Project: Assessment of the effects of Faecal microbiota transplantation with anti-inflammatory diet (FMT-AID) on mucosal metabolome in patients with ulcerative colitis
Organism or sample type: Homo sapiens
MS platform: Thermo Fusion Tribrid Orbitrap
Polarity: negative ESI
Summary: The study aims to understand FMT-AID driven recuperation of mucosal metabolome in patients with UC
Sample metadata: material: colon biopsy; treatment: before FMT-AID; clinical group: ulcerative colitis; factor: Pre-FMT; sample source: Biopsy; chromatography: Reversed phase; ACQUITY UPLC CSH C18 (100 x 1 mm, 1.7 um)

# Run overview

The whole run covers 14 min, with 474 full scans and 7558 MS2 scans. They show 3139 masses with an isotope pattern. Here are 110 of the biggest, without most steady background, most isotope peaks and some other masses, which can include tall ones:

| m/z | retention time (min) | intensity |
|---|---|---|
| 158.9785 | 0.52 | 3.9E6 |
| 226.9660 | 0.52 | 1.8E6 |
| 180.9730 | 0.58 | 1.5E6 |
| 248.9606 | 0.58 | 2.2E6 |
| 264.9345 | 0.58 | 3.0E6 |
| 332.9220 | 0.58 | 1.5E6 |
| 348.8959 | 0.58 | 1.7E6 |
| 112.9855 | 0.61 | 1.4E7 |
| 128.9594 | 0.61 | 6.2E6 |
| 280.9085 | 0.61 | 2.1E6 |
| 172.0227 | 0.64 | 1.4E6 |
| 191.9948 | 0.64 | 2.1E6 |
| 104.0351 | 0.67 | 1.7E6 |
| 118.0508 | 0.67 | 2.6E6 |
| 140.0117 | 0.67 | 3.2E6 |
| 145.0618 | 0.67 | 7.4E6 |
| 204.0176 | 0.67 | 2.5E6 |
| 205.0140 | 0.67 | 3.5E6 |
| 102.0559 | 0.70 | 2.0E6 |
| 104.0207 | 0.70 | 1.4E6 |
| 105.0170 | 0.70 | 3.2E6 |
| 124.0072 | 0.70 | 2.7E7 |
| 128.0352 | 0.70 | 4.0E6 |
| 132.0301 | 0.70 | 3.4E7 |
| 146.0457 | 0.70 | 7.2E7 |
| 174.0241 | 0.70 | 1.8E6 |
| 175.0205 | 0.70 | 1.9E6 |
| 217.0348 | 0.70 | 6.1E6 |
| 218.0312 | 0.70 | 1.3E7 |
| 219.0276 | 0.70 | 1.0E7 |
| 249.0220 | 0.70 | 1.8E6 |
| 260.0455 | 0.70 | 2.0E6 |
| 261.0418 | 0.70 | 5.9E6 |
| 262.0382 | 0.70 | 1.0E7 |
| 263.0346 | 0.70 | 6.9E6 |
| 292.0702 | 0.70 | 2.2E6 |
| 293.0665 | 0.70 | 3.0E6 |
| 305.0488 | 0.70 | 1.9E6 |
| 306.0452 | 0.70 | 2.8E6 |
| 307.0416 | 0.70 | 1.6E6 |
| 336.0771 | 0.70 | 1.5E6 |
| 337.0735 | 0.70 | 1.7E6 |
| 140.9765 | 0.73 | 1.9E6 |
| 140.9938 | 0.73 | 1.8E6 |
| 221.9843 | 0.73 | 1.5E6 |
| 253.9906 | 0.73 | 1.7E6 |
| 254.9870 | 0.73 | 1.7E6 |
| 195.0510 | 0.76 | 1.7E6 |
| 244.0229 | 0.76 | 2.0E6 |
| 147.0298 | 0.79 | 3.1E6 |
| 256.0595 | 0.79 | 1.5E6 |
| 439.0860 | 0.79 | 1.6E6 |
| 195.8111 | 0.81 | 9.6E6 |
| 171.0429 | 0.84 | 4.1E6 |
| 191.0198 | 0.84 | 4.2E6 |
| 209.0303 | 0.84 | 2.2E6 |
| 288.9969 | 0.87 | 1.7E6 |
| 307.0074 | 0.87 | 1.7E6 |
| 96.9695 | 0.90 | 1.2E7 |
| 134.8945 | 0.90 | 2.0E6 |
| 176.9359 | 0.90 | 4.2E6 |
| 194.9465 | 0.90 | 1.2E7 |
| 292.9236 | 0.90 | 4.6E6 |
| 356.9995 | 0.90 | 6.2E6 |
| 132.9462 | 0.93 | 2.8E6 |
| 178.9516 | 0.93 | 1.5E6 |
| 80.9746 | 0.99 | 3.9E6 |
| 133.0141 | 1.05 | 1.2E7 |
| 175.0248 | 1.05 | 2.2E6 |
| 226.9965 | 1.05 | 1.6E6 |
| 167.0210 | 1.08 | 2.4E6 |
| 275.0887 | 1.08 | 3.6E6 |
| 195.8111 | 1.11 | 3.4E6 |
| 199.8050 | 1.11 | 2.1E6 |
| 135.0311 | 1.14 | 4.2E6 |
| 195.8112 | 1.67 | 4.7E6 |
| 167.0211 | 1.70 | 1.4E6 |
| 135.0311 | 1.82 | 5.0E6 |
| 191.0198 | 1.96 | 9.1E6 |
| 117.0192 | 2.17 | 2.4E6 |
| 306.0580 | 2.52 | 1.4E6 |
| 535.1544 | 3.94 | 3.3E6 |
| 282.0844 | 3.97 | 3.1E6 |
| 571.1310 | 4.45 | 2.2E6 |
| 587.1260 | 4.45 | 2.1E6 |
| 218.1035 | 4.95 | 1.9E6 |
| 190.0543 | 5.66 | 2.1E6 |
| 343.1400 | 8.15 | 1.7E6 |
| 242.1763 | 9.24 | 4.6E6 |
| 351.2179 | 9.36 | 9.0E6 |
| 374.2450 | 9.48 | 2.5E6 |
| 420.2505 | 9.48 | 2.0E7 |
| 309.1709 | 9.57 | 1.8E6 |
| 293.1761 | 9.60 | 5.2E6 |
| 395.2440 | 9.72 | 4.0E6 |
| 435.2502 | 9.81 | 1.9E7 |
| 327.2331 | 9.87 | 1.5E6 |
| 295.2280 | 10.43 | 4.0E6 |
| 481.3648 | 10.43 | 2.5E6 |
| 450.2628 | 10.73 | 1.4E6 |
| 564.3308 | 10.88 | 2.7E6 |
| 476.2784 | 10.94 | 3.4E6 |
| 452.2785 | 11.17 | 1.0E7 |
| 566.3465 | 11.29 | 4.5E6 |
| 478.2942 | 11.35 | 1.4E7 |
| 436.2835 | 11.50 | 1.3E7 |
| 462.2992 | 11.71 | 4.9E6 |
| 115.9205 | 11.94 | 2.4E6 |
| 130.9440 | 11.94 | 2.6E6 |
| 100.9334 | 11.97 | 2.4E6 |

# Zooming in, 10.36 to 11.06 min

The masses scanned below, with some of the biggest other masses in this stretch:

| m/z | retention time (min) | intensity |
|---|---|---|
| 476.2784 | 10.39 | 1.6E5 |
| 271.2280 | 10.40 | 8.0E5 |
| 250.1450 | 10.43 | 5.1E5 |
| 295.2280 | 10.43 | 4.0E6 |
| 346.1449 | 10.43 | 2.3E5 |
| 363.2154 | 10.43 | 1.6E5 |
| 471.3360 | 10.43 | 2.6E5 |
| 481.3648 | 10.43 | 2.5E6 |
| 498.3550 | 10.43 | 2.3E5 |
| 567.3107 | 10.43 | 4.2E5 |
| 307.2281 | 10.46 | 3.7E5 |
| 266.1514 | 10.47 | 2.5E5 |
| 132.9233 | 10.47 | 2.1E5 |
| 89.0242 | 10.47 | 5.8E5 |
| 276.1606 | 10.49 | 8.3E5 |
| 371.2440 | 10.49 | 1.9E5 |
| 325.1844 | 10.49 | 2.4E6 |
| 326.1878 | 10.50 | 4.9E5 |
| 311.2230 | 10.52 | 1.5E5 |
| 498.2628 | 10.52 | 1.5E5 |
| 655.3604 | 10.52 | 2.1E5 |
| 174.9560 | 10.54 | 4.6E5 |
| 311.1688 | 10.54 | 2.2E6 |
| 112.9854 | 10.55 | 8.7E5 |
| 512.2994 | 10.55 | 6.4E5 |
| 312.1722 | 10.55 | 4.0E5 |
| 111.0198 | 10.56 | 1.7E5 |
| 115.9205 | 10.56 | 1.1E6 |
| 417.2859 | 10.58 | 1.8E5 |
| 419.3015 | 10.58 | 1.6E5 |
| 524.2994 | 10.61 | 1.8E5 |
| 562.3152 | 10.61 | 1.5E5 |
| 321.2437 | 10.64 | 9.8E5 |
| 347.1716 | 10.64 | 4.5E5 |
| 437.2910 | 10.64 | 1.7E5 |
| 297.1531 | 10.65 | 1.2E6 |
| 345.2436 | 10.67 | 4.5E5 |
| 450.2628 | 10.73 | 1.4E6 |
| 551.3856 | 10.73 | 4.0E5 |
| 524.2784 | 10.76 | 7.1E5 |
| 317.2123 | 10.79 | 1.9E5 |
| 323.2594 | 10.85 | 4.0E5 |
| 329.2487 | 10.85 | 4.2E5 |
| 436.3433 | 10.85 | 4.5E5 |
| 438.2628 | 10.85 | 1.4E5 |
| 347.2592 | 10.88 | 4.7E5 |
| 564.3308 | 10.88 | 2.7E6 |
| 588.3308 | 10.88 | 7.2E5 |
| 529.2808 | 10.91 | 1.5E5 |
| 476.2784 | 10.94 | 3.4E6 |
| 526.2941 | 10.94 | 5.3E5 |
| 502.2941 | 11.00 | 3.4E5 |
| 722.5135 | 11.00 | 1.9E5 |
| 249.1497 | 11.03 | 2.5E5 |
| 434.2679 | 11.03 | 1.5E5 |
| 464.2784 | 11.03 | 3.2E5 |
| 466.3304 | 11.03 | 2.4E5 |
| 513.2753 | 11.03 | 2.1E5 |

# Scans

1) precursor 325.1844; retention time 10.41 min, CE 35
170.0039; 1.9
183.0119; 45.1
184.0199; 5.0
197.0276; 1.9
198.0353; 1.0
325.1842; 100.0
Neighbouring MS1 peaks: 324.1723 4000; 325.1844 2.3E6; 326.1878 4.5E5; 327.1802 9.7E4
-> Tentatively 4-dodecan-6-ylbenzenesulfonic acid, CCCCCCC(CCCCC)c1ccc(S(=O)(=O)O)cc1 or a related isomer (C18H30O3S, [M-H]-). Confidence 0.52. Likely class: Benzene and substituted derivatives.
Annotated peaks:
325.1842: precursor
197.0276: C9H9O3S- (C9H20 lost)
184.0199: C8H8O3S-•
183.0119: C8H7O3S- (C10H22 lost)

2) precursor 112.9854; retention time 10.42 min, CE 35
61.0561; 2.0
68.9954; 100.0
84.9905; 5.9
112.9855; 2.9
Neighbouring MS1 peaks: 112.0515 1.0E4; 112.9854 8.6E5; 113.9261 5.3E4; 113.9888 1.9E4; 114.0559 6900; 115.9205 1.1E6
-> Likely Trifluoroacetic acid, O=C(O)C(F)(F)F (C2HF3O2, [M-H]-). Confidence 0.81.
Annotated peaks:
112.9855: precursor
84.9905: CF3O- (CO lost)
68.9954: CF3- (CO2 lost)
Structure candidates for C2HF3O2 [M-H]-, most likely first:
Trifluoroacetic acid, O=C(O)C(F)(F)F, p=0.81
none of these, p=0.19

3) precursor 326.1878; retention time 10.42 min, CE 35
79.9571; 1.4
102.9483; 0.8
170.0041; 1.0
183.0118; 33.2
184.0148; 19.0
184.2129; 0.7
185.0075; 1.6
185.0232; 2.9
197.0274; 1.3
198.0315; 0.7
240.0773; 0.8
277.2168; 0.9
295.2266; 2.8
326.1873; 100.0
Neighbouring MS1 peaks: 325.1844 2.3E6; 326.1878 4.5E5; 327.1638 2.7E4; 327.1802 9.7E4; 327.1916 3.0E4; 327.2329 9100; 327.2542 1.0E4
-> Tentatively 4-dodecan-6-ylbenzenesulfonic acid, CCCCCCC(CCCCC)c1ccc(S(=O)(=O)O)cc1 or a related isomer (C18H30O3S, [M-H]-). Confidence 0.51. Likely class: Benzene and substituted derivatives. The selected precursor is its M+1 isotope peak.

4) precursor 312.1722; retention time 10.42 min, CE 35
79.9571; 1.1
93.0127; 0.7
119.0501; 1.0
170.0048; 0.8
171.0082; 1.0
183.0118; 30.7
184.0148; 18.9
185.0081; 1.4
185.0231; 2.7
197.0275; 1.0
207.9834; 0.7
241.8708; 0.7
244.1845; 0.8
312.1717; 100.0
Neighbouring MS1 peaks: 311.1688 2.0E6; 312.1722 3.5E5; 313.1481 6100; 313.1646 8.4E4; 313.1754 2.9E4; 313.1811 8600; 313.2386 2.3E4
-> Likely formula C17H28O3S ([M-H]-, ion C17H27O3S-). Confidence 0.93. Likely class: Benzene and substituted derivatives. The selected precursor is its M+1 isotope peak.

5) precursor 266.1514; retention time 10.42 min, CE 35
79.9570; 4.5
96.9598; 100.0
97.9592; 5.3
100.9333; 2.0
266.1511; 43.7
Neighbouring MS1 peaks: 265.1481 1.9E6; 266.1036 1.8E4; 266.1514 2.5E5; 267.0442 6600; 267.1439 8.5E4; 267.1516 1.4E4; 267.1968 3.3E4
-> Likely Dodecyl sulfate, CCCCCCCCCCCCOS(=O)(=O)O or a close isomer (C12H26O4S, [M-H]-). Confidence 0.74. Likely class: Organic sulfuric acids and derivatives. The selected precursor is its M+1 isotope peak.

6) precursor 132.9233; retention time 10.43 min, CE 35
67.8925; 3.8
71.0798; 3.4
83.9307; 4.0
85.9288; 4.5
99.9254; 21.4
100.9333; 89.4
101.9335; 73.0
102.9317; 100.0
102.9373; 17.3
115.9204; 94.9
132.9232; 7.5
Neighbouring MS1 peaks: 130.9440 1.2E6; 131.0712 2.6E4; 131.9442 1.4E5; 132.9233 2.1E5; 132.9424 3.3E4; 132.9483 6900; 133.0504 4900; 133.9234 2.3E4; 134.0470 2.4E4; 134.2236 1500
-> Reads as inorganic or metal-containing ion. Confidence 0.80.

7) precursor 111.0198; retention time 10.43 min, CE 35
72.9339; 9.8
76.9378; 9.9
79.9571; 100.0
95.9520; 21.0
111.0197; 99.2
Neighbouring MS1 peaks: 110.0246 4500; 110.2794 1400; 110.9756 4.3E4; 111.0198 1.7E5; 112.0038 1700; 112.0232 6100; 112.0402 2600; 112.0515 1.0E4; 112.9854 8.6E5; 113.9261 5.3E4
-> Reads as inorganic or metal-containing ion. Confidence 0.65.

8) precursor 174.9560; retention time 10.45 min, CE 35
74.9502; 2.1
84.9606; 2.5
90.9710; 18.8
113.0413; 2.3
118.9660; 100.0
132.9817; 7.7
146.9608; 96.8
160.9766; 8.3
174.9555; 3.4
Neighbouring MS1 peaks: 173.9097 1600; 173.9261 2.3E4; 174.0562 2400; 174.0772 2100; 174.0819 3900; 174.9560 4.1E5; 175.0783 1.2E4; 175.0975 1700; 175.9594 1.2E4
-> Likely calcium adduct ion: CaC3H3O6-. Confidence 0.89.

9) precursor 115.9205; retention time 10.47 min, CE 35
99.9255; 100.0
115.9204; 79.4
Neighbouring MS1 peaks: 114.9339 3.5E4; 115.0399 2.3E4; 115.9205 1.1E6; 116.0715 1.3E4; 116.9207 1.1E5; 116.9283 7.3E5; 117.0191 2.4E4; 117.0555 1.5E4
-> Reads as inorganic or metal-containing ion. A better scan would help confirm this. Confidence 0.78.

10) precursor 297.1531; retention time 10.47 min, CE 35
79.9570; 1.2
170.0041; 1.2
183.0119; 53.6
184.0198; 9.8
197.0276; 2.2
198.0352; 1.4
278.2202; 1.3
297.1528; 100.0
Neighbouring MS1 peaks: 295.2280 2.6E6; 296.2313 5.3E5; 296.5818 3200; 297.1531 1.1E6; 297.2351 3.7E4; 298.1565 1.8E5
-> Likely formula C16H26O3S ([M-H]-, ion C16H25O3S-). Confidence 1.00. Likely class: Benzene and substituted derivatives.
Annotated peaks:
297.1528: precursor
197.0276: C9H9O3S- (C7H16 lost)
184.0198: C8H8O3S-•
183.0119: C8H7O3S- (C8H18 lost)
Structure candidates for C16H26O3S [M-H]-, most likely first:
4-decan-3-ylbenzenesulfonic acid, CCCCCCCC(CC)c1ccc(S(=O)(=O)O)cc1, p=0.19
4-decan-2-ylbenzenesulfonic acid, CCCCCCCCC(C)c1ccc(S(=O)(=O)O)cc1, p=0.07
4-decylbenzenesulfonic acid, CCCCCCCCCCc1ccc(S(=O)(=O)O)cc1, p=0.05
4-decan-5-ylbenzenesulfonic acid, CCCCCC(CCCC)c1ccc(S(=O)(=O)O)cc1, p=0.04
C10-LAS, CCCCCCC(CCC)c1ccc(S(=O)(=O)O)cc1, p=0.04
none of these, p=0.61

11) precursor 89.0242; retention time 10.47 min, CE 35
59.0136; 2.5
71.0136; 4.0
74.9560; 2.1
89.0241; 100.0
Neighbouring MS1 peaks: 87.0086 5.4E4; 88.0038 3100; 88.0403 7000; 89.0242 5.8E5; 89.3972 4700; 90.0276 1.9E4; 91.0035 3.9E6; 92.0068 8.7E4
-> Ion formula probably C3H5O3-. Confidence 0.59.
Annotated peaks:
89.0241: precursor
71.0136: C3H3O2- (H2O lost)
59.0136: C2H3O2- (CH2O lost)
Structure candidates for C3H6O3 [M-H]-, most likely first:
2-(hydroxymethyl)oxiran-2-ol, OCC1(O)CO1, p=0.13
Glyceraldehyde, O=CC(O)CO, p=0.04
none of these, p=0.83

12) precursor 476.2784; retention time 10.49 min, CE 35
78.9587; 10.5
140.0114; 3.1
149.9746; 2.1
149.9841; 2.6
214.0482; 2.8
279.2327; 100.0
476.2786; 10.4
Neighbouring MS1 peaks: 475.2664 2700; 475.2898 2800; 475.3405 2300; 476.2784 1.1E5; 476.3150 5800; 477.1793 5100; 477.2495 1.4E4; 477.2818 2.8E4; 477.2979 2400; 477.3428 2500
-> Fragments are those of a lysophosphatidylethanolamine. Mass fits LPE 18:2, C23H44NO7P, as [M-H]-.
Annotated peaks:
476.2786: precursor
279.2327: C18H31O2- (C5H12NO5P lost)
78.9587: O3P-

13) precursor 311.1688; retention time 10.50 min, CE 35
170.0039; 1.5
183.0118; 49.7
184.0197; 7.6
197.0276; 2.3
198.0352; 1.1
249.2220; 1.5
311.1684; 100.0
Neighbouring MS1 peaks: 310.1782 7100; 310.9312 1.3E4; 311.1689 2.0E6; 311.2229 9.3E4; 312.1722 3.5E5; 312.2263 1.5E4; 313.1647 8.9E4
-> Likely formula C17H28O3S ([M-H]-, ion C17H27O3S-). Confidence 0.99. Likely class: Benzene and substituted derivatives.
Annotated peaks:
311.1684: precursor
197.0276: C9H9O3S- (C8H18 lost)
184.0197: C8H8O3S-•
183.0118: C8H7O3S- (C9H20 lost)
Structure candidates for C17H28O3S [M-H]-, most likely first:
4-undecan-3-ylbenzenesulfonic acid, CCCCCCCCC(CC)c1ccc(S(=O)(=O)O)cc1, p=0.13
4-undecan-6-ylbenzenesulfonic acid, CCCCCC(CCCCC)c1ccc(S(=O)(=O)O)cc1, p=0.11
C11-LAS, CCCCCCC(CCCC)c1ccc(S(=O)(=O)O)cc1, p=0.07
4-undecan-2-ylbenzenesulfonic acid, CCCCCCCCCC(C)c1ccc(S(=O)(=O)O)cc1, p=0.07
none of these, p=0.62

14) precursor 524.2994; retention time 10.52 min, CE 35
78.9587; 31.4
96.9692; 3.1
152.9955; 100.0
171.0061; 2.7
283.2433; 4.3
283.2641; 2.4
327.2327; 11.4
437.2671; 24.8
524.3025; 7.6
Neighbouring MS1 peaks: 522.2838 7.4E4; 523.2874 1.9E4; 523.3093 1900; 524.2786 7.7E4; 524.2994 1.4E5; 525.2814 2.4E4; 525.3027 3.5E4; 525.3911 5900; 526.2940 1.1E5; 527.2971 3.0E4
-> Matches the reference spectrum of LPS 18:0: C24H48NO9P, ion [M-H]-.
Annotated peaks:
524.3025: precursor
437.2671: C21H42O7P- (C3H5NO2 lost)
283.2641: C18H35O2-
171.0061: C3H8O6P-
152.9955: C3H6O5P-
78.9587: O3P-

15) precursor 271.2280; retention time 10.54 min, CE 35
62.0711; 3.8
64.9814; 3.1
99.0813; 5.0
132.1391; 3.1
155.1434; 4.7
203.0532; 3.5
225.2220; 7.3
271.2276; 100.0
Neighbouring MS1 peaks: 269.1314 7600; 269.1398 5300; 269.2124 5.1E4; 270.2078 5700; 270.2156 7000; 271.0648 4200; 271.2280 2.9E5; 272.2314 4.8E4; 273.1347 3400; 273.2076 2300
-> The ion is C16H31O3-. Confidence 0.97. Likely class: Fatty Acyls.
Annotated peaks:
271.2276: precursor
225.2220: C15H29O- (CH2O2 lost)
155.1434: C10H19O- (C6H12O2 lost)
99.0813: C6H11O- (C10H20O2 lost)

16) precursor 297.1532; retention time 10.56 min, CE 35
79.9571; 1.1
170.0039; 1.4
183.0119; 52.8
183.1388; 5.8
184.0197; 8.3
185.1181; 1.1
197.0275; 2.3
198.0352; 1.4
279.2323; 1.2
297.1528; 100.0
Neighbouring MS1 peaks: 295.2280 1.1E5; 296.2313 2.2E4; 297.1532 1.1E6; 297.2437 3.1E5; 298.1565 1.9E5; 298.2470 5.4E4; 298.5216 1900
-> Likely formula C16H26O3S ([M-H]-, ion C16H25O3S-). Confidence 0.99. Likely class: Benzene and substituted derivatives.
Annotated peaks:
297.1528: precursor
197.0275: C9H9O3S- (C7H16 lost)
184.0197: C8H8O3S-•
183.1388: C11H19O2- (C5H6OS lost)
183.0119: C8H7O3S- (C8H18 lost)
Structure candidates for C16H26O3S [M-H]-, most likely first:
4-decan-3-ylbenzenesulfonic acid, CCCCCCCC(CC)c1ccc(S(=O)(=O)O)cc1, p=0.19
4-decan-2-ylbenzenesulfonic acid, CCCCCCCCC(C)c1ccc(S(=O)(=O)O)cc1, p=0.07
4-decylbenzenesulfonic acid, CCCCCCCCCCc1ccc(S(=O)(=O)O)cc1, p=0.05
4-decan-5-ylbenzenesulfonic acid, CCCCCC(CCCC)c1ccc(S(=O)(=O)O)cc1, p=0.04
C10-LAS, CCCCCCC(CCC)c1ccc(S(=O)(=O)O)cc1, p=0.04
none of these, p=0.61

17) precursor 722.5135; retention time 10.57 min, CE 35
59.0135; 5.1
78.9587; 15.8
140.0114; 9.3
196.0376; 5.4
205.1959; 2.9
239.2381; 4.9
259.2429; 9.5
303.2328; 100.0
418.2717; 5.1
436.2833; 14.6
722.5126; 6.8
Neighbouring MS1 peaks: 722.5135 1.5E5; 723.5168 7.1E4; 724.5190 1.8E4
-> Likely formula C41H74NO7P ([M-H]-, ion C41H73NO7P-). Confidence 1.00.
Annotated peaks:
722.5126: precursor
436.2833: C21H43NO6P-
418.2717: C21H41NO5P-
303.2328: C20H31O2-
259.2429: C19H31-
239.2381: C16H31O-
196.0376: C5H11NO5P-
140.0114: C2H7NO4P-
78.9587: O3P-
59.0135: C2H3O2-

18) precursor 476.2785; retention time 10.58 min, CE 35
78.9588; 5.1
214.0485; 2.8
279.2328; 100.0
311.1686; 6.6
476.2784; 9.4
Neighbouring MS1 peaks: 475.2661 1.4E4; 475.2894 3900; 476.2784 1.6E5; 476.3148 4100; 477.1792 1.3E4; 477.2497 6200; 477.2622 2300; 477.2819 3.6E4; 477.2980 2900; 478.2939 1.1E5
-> LPE 18:2, C23H44NO7P, [M-H]-; lysophosphatidylethanolamine by its class-specific fragments.
Annotated peaks:
476.2784: precursor
279.2328: C18H31O2- (C5H12NO5P lost)
78.9588: O3P-

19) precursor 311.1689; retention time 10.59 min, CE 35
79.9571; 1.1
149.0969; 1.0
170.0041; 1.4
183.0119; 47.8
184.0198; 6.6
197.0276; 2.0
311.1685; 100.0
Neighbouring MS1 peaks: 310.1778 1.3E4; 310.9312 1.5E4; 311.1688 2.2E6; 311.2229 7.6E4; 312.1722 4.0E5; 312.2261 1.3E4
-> Likely formula C17H28O3S ([M-H]-, ion C17H27O3S-). Confidence 0.99. Likely class: Benzene and substituted derivatives.
Annotated peaks:
311.1685: precursor
197.0276: C9H9O3S- (C8H18 lost)
184.0198: C8H8O3S-•
183.0119: C8H7O3S- (C9H20 lost)
Structure candidates for C17H28O3S [M-H]-, most likely first:
4-undecan-3-ylbenzenesulfonic acid, CCCCCCCCC(CC)c1ccc(S(=O)(=O)O)cc1, p=0.13
4-undecan-6-ylbenzenesulfonic acid, CCCCCC(CCCCC)c1ccc(S(=O)(=O)O)cc1, p=0.11
C11-LAS, CCCCCCC(CCCC)c1ccc(S(=O)(=O)O)cc1, p=0.07
4-undecan-2-ylbenzenesulfonic acid, CCCCCCCCCC(C)c1ccc(S(=O)(=O)O)cc1, p=0.07
none of these, p=0.62

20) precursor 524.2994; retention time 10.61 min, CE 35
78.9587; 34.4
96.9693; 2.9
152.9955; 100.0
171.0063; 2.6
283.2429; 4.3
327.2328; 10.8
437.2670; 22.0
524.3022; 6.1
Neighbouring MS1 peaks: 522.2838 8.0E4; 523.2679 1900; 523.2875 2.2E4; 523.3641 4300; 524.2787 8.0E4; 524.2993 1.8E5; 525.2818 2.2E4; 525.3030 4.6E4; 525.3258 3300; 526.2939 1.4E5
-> LPS 18:0, C24H48NO9P, [M-H]- (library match).
Annotated peaks:
524.3022: precursor
437.2670: C21H42O7P- (C3H5NO2 lost)
171.0063: C3H8O6P-
152.9955: C3H6O5P-
78.9587: O3P-

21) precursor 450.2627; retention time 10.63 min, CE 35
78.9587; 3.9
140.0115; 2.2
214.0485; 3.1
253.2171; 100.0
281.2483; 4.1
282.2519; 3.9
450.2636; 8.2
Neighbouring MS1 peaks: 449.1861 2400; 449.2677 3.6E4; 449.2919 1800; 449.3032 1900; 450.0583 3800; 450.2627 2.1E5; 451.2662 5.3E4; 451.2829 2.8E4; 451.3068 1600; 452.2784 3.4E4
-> LPE 16:1, C21H42NO7P, [M-H]-; lysophosphatidylethanolamine by its class-specific fragments.
Annotated peaks:
450.2636: precursor
253.2171: C16H29O2- (C5H12NO5P lost)

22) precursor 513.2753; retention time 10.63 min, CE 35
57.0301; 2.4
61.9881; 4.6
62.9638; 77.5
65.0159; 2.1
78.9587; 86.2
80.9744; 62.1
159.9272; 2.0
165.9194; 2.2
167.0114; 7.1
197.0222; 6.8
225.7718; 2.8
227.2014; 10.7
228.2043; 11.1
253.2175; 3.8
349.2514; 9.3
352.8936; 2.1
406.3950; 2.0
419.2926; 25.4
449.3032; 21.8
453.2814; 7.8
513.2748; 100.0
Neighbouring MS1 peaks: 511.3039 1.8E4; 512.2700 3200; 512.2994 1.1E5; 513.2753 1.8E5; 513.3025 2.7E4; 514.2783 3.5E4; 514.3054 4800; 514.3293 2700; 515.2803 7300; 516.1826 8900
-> Precursor ion composition C23H47O8P2-; no structure assigned.
Annotated peaks:
513.2748: precursor
419.2926: C22H44O5P- (CH3O3P lost)
349.2514: C18H38O4P- (C5H9O4P lost)
253.2175: C16H29O2-
227.2014: C14H27O2-
167.0114: C4H8O5P-
80.9744: H2O3P-
78.9587: O3P-

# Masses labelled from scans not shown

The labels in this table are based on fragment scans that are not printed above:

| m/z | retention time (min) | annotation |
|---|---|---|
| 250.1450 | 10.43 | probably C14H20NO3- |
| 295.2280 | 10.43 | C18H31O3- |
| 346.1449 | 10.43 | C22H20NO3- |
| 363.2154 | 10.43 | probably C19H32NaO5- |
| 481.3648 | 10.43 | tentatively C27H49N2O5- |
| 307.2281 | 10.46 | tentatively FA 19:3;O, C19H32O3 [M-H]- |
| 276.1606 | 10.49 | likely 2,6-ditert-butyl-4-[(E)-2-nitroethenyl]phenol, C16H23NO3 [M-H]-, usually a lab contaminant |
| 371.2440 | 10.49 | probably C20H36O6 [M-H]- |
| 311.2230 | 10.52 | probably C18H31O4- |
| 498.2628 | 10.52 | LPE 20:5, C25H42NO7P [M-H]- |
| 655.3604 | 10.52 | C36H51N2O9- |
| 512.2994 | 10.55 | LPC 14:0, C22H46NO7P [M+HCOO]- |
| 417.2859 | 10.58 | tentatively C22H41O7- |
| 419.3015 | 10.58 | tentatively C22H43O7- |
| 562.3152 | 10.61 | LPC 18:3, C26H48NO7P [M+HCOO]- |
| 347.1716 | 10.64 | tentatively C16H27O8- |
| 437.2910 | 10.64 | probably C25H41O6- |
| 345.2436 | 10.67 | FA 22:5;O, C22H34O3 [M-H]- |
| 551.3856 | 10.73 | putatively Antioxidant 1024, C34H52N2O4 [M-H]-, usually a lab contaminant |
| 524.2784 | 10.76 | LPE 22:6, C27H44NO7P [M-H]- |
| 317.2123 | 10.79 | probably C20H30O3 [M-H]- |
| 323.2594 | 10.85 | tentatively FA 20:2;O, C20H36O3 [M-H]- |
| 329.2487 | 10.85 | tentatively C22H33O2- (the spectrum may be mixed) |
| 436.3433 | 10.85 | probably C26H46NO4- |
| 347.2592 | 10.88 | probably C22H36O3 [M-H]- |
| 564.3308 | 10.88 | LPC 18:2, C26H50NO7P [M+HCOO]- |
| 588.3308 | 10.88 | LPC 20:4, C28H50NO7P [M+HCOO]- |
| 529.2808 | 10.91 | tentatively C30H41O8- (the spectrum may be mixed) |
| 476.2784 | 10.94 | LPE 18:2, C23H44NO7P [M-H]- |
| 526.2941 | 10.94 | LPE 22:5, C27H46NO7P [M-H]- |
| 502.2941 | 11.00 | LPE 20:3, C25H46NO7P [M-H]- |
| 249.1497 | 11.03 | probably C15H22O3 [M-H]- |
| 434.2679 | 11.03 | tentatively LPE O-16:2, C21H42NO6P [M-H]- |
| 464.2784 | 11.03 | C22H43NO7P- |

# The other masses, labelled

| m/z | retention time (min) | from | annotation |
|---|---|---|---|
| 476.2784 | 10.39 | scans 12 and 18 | LPE 18:2, C23H44NO7P [M-H]- |
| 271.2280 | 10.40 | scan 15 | C16H31O3- |
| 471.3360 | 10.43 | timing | probably [M+Cl]- of the molecule that gives 481.3648 (tentatively C26H48N2O3) |
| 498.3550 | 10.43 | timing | probably [M+NO3]- of the molecule that gives 481.3648 (tentatively C26H48N2O3) |
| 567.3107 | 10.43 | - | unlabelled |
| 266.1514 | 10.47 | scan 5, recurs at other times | perhaps an isotope peak of C12H25O4S- (perhaps background, or a peak's tail) |
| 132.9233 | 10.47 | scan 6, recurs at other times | probably an inorganic or metal-containing ion (perhaps background, or a peak's tail) |
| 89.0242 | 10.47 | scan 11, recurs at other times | tentatively C3H5O3- (perhaps background, or a peak's tail) |
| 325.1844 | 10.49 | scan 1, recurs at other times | tentatively 4-dodecan-6-ylbenzenesulfonic acid or an isomer, C18H30O3S [M-H]-, usually a lab contaminant (perhaps background, or a peak's tail) |
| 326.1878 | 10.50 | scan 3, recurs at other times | perhaps an isotope peak of C18H29O3S- (perhaps background, or a peak's tail) |
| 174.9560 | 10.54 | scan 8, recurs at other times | probably a calcium adduct ion (perhaps background, or a peak's tail) |
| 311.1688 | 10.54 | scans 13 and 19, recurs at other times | probably C17H28O3S [M-H]- (perhaps background, or a peak's tail) |
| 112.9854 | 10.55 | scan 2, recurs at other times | likely Trifluoroacetic acid, C2HF3O2 [M-H]-, usually a lab contaminant (perhaps background, or a peak's tail) |
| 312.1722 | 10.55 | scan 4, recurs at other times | perhaps an isotope peak of C17H27O3S- (perhaps background, or a peak's tail) |
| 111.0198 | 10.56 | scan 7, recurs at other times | probably an inorganic or metal-containing ion (perhaps background, or a peak's tail) |
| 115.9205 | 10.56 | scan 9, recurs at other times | probably an inorganic or metal-containing ion (perhaps background, or a peak's tail) |
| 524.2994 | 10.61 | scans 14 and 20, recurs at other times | putatively LPS 18:0, C24H48NO9P [M-H]- (perhaps background, or a peak's tail) |
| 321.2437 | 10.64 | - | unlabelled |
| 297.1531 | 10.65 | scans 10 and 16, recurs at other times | probably C16H26O3S [M-H]- (perhaps background, or a peak's tail) |
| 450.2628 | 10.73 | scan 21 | LPE 16:1, C21H42NO7P [M-H]- |
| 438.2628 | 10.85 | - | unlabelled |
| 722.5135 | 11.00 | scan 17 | probably C41H74NO7P [M-H]- |
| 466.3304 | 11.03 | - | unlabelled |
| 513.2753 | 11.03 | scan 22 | C23H47O8P2- |

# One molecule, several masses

- At 10.43 min, 3 masses probably come from one molecule, C26H48N2O3: 481.3648 [M+HCOO]-, 471.3360 [M+Cl]- and 498.3550 [M+NO3]-.